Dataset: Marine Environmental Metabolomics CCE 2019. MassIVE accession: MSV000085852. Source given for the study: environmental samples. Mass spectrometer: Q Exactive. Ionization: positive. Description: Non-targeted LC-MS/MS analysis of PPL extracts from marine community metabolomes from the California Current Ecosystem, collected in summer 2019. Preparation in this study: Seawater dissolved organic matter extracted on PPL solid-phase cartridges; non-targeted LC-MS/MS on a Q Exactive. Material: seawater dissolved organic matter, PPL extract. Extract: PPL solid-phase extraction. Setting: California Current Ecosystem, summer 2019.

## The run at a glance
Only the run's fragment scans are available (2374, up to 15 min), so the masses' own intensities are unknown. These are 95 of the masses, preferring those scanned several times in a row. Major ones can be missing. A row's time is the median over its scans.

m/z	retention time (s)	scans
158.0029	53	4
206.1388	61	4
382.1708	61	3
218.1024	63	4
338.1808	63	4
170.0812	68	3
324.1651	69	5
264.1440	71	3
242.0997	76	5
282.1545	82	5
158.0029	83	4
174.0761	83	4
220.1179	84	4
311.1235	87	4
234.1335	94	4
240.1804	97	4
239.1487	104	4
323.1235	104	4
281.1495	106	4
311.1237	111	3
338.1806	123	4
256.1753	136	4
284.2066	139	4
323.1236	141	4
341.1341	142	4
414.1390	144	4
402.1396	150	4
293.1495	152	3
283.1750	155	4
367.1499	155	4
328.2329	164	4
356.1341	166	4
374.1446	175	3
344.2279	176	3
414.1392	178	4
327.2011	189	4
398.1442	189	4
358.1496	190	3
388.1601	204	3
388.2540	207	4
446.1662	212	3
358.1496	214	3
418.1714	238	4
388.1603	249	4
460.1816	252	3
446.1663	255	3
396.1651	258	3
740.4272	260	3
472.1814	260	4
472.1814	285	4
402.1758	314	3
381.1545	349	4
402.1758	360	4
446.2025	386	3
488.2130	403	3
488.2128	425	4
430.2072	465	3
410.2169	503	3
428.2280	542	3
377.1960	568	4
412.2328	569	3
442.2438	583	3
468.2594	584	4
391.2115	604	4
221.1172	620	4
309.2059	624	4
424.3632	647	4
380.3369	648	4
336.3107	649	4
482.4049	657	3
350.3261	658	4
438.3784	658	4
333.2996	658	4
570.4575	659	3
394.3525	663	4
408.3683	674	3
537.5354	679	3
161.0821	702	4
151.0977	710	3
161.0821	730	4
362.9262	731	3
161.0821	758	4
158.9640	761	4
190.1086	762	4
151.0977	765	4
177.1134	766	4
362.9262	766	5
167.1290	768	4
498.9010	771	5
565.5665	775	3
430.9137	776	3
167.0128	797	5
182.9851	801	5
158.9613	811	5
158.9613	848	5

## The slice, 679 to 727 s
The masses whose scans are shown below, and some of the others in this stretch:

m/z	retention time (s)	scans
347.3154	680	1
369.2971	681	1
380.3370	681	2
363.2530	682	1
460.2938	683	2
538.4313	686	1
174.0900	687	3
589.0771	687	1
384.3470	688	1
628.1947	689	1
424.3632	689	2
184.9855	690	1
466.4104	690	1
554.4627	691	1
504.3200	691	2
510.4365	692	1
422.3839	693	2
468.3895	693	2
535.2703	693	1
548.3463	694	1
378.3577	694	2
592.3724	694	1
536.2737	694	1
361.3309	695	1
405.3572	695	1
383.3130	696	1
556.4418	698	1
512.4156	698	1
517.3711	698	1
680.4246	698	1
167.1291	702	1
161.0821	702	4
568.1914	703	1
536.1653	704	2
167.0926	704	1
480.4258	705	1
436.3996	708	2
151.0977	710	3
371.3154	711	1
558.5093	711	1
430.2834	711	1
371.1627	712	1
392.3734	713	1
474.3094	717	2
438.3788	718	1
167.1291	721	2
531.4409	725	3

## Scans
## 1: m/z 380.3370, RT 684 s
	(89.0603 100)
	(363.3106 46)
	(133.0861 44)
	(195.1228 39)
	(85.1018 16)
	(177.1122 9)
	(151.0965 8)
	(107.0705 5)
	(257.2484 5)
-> Likely 3,6,9,12-Tetraoxatetracosan-1-ol, CCCCCCCCCCCCOCCOCCOCCOCCO or a close isomer (C20H42O5, [M+NH4]+).
Assigned peaks:
  85.1018 = C6H13+
  107.0705 = C4H11O3+
  151.0965 = C6H15O4+
  195.1228 = C8H19O5+

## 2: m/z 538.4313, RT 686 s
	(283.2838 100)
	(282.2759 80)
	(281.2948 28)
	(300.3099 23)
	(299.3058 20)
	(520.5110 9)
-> Ion formula probably C28H60NO8+. Much of the strong signal is not assigned to this ion.

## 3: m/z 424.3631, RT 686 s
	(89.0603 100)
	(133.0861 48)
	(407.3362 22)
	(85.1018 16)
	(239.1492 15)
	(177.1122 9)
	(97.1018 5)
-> Likely Laureth-5, CCCCCCCCCCCCOCCOCCOCCOCCOCCO or a close isomer (C22H46O6, [M+NH4]+).
Assigned peaks:
  85.1018 = C6H13+
  97.1018 = C7H13+
  239.1492 = C10H23O6+

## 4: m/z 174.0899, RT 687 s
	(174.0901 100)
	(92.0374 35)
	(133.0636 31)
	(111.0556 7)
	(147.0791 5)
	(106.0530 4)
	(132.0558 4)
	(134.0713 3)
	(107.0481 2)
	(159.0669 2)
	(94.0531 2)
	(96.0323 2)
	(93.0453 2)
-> Mass differences fit HCN to 147.0791. Low-mass fragments fit 159.0669 C8H7N4+, 134.0713 C7H8N3+, 132.0558 C7H6N3+. No confident formula. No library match.

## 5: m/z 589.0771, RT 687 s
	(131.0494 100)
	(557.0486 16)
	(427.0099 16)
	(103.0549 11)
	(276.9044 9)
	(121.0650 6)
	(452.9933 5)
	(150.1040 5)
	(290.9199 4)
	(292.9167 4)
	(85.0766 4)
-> Low-mass fragments fit 121.0650 C8H9O+, 103.0549 C8H7+. No confident formula. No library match.

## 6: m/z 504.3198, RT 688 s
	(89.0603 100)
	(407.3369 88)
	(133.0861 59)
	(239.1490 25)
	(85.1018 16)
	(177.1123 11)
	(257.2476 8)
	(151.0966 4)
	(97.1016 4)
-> Likely C12-alkyl-5-ethoxy-sulfate, CCCCCCCCCCCCOCCOCCOCCOCCOCCOS(=O)(=O)O or a close isomer (C22H46O9S, [M+NH4]+).
Assigned peaks:
  85.1018 = C6H13+
  89.0603 = C4H9O2+
  97.1016 = C7H13+
  133.0861 = C6H13O3+
  151.0966 = C6H15O4+
  177.1123 = C8H17O4+
  239.1490 = C10H23O6+
  257.2476 = C16H33O2+
  407.3369 = C22H47O6+ (H3NO3S lost)

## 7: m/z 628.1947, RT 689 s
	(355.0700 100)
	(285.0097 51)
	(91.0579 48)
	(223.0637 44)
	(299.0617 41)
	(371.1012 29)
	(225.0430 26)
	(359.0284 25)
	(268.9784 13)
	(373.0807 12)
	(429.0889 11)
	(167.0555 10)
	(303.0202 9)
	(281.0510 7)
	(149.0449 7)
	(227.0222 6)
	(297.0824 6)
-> Likely siloxane background ion.

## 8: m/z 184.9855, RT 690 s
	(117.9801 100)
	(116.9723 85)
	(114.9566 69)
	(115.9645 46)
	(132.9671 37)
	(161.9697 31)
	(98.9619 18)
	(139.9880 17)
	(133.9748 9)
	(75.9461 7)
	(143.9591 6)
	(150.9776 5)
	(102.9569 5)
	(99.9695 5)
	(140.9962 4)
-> Likely inorganic or metal-containing ion.

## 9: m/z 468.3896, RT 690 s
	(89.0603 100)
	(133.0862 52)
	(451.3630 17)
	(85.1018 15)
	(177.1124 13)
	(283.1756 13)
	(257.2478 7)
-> Ion C24H54NO7+, likely [M+NH4]+ of C24H50O7; structure open. Class: Organooxygen compounds.
Assigned peaks:
  85.1018 = C6H13+
  257.2478 = C16H33O2+
  283.1756 = C12H27O7+
Candidates for C24H50O7 [M+NH4]+, with the chance of each:
  Hexaethylene glycol monododecyl ether, CCCCCCCCCCCCOCCOCCOCCOCCOCCOCCO (0.38)
  CCCCCCCCCCC(C)OCCOCCOCCOCCOCCOCCO (in silico) (0.05)
  none of these (0.57)

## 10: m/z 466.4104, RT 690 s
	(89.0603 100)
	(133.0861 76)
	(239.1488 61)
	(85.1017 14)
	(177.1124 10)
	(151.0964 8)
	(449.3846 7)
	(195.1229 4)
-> [M+NH4]+ of C25H52O6; a weak lead is CCCCCCCCCCCCCCCOCCOCCOCCOCCOCCO or something close to it.
Assigned peaks:
  85.1017 = C6H13+
  151.0964 = C6H15O4+
  195.1229 = C8H19O5+
  239.1488 = C10H23O6+
  449.3846 = C25H53O6+ (NH3 lost)

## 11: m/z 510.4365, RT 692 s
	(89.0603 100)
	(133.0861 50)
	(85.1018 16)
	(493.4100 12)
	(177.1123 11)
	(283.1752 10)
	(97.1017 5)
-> [M+NH4]+ of C27H56O7; a weak lead is CCCCCCCCCCCCCCCOCCOCCOCCOCCOCCOCCO or something close to it.
Assigned peaks:
  85.1018 = C6H13+
  97.1017 = C7H13+
  283.1752 = C12H27O7+

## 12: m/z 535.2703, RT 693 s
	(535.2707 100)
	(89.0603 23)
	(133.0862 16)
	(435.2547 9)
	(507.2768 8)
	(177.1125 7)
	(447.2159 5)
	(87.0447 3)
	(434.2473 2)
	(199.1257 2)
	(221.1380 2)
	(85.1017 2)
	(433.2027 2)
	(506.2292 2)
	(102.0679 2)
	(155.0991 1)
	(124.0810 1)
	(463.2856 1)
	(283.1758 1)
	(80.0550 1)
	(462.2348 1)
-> Ion formula probably C33H35N4O3+. Another ion of the same compound would help confirm this.
Assigned peaks:
  85.1017 = C6H13+
  87.0447 = C4H7O2+
  433.2027 = C28H25N4O+
  434.2473 = C29H30N4+•
  435.2547 = C29H31N4+
  507.2768 = C32H35N4O2+ (CO lost)
  535.2707 = precursor

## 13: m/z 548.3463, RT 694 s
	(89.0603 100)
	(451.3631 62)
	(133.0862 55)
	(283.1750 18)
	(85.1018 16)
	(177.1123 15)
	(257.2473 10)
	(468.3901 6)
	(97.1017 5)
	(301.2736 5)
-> [M+NH4]+ of C24H50O10S; a weak lead is CCCCCCCCCCCCOCCOCCOCCOCCOCCOCCOS(=O)(=O)O or something close to it.
Assigned peaks:
  85.1018 = C6H13+
  89.0603 = C4H9O2+
  97.1017 = C7H13+
  133.0862 = C6H13O3+
  177.1123 = C8H17O4+
  451.3631 = C24H51O7+ (H3NO3S lost)

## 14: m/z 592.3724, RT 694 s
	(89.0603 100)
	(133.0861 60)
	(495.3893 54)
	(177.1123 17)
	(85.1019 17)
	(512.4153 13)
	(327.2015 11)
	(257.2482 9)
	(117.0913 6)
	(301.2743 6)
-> [M+NH4]+ of C26H54O11S; a weak lead is CCCCCCCCCCCCOCCOCCOCCOCCOCCOCCOCCOS(=O)(=O)O or something close to it.
Assigned peaks:
  85.1019 = C6H13+
  89.0603 = C4H9O2+
  117.0913 = C6H13O2+
  133.0861 = C6H13O3+
  177.1123 = C8H17O4+
  257.2482 = C16H33O2+
  301.2743 = C18H37O3+
  327.2015 = C14H31O8+
  495.3893 = C26H55O8+ (H3NO3S lost)

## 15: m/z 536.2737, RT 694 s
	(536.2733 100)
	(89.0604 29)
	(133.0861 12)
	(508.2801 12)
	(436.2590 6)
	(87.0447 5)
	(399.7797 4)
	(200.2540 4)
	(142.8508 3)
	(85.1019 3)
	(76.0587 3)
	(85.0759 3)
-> Likely siloxane background ion. This scan alone may not settle the call.

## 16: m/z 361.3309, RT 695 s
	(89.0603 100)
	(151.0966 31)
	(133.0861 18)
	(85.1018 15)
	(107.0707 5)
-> Likely 2-[2-(2-pentadecoxyethoxy)ethoxy]ethanol, CCCCCCCCCCCCCCCOCCOCCOCCO or a close isomer (C21H44O4, [M+H]+).
Assigned peaks:
  85.1018 = C6H13+
  107.0707 = C4H11O3+
  151.0966 = C6H15O4+

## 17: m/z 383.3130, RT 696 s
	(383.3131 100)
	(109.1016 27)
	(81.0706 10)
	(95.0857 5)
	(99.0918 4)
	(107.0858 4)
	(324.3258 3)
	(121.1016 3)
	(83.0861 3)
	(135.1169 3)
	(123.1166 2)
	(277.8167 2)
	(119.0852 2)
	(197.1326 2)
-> Comes out with scan 16, and together they fit one molecule, C21H44O4, as [M+H]+ there and [M+Na]+ here. [M+Na]+ of C21H44O4; a weak lead is 2-[2-(2-pentadecoxyethoxy)ethoxy]ethanol, CCCCCCCCCCCCCCCOCCOCCOCCO or something close to it. Another ion of the same compound would help confirm this.
Assigned peaks:
  81.0706 = C6H9+
  83.0861 = C6H11+
  95.0857 = C7H11+
  107.0858 = C8H11+
  109.1016 = C8H13+
  119.0852 = C9H11+
  121.1016 = C9H13+
  123.1166 = C9H15+
  135.1169 = C10H15+
  383.3131 = precursor

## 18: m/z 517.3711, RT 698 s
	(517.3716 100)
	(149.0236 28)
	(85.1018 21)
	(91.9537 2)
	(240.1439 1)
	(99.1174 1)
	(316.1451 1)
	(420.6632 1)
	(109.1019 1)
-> Ion formula C26H54NaO8+; adduct and structure open. Another ion of the same compound would help confirm this.

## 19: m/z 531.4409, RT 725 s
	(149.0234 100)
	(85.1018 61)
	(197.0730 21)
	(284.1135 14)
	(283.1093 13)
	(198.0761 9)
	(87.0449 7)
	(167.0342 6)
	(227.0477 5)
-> Ion formula C34H59O4+; adduct and structure open.
Assigned peaks:
  85.1018 = C6H13+
  87.0449 = C4H7O2+
  149.0234 = C8H5O3+
  167.0342 = C8H7O4+

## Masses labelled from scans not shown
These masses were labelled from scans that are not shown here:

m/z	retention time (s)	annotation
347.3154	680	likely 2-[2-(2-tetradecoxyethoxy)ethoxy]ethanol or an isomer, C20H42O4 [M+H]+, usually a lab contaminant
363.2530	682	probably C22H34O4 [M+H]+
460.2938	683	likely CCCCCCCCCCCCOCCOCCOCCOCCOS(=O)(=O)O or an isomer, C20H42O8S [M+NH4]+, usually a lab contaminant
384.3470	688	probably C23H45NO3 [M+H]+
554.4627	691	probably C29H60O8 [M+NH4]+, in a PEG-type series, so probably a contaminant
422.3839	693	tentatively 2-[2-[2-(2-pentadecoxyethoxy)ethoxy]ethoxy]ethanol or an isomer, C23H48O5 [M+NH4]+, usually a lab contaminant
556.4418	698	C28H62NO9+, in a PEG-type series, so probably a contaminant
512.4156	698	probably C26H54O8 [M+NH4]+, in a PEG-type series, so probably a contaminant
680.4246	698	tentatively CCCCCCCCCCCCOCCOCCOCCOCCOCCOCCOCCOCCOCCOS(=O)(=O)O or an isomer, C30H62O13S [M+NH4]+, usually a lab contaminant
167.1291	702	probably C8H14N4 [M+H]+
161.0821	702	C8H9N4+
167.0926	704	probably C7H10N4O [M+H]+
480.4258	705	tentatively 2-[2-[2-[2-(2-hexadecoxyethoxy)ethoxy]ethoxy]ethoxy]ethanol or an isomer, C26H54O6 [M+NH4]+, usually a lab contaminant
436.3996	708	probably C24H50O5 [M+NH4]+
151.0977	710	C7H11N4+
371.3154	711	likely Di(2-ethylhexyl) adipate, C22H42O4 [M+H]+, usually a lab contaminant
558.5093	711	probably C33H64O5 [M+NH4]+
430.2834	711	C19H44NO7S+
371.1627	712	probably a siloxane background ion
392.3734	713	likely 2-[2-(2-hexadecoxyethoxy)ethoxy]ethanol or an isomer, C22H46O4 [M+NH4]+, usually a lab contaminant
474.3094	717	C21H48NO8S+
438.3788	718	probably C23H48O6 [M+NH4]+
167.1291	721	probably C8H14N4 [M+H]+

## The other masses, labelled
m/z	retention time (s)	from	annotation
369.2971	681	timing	probably [M+Na]+ of the molecule that gives 347.3154 (likely 2-[2-(2-tetradecoxyethoxy)ethoxy]ethanol or an isomer), usually a lab contaminant
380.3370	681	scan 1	likely 3,6,9,12-Tetraoxatetracosan-1-ol or an isomer, C20H42O5 [M+NH4]+, usually a lab contaminant
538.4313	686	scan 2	tentatively C28H60NO8+ (the spectrum may be mixed)
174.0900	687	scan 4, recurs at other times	unknown (perhaps background, or a peak's tail)
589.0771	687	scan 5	unknown
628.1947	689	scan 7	probably a siloxane background ion
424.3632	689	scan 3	likely Laureth-5 or an isomer, C22H46O6 [M+NH4]+, usually a lab contaminant
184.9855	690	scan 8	probably an inorganic or metal-containing ion
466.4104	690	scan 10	tentatively CCCCCCCCCCCCCCCOCCOCCOCCOCCOCCO or an isomer, C25H52O6 [M+NH4]+, usually a lab contaminant
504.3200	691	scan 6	likely C12-alkyl-5-ethoxy-sulfate or an isomer, C22H46O9S [M+NH4]+, usually a lab contaminant
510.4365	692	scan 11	tentatively CCCCCCCCCCCCCCCOCCOCCOCCOCCOCCOCCO or an isomer, C27H56O7 [M+NH4]+, usually a lab contaminant
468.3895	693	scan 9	probably C24H50O7 [M+NH4]+, in a PEG-type series, so probably a contaminant
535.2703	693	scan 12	tentatively C33H35N4O3+
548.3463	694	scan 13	tentatively CCCCCCCCCCCCOCCOCCOCCOCCOCCOCCOS(=O)(=O)O or an isomer, C24H50O10S [M+NH4]+, usually a lab contaminant
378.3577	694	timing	probably [M+NH4]+ of the molecule that gives 361.3309 (likely 2-[2-(2-pentadecoxyethoxy)ethoxy]ethanol or an isomer), usually a lab contaminant
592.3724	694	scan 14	tentatively CCCCCCCCCCCCOCCOCCOCCOCCOCCOCCOCCOS(=O)(=O)O or an isomer, C26H54O11S [M+NH4]+, usually a lab contaminant
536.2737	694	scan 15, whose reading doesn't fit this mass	unknown
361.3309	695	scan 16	likely 2-[2-(2-pentadecoxyethoxy)ethoxy]ethanol or an isomer, C21H44O4 [M+H]+, usually a lab contaminant
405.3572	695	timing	probably [M+H]+ of the molecule that gives 422.3839 (C23H48O5), usually a lab contaminant
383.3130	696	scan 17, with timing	probably [M+Na]+ of the molecule that gives 361.3309 (likely 2-[2-(2-pentadecoxyethoxy)ethoxy]ethanol or an isomer), usually a lab contaminant
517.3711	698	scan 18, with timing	probably [M+Na]+ of the molecule that gives 512.4156 (C26H54O8), in a PEG-type series, so probably a contaminant
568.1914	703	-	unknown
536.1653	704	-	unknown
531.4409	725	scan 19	C34H59O4+

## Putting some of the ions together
- At 680 s, 2 masses probably come from one molecule, likely 2-[2-(2-tetradecoxyethoxy)ethoxy]ethanol or an isomer (C20H42O4), usually a lab contaminant: 347.3154 [M+H]+ and 369.2971 [M+Na]+.
- At 693 s, 2 masses probably come from one molecule, tentatively 2-[2-[2-(2-pentadecoxyethoxy)ethoxy]ethoxy]ethanol or an isomer (C23H48O5), usually a lab contaminant: 422.3839 [M+NH4]+ and 405.3572 [M+H]+.
- At 695 s, 3 masses probably come from one molecule, likely 2-[2-(2-pentadecoxyethoxy)ethoxy]ethanol or an isomer (C21H44O4), usually a lab contaminant: 361.3309 [M+H]+, 383.3130 [M+Na]+ and 378.3577 [M+NH4]+.
- At 698 s, 2 masses probably come from one molecule, C26H54O8, in a PEG-type series, so probably a contaminant: 512.4156 [M+NH4]+ and 517.3711 [M+Na]+.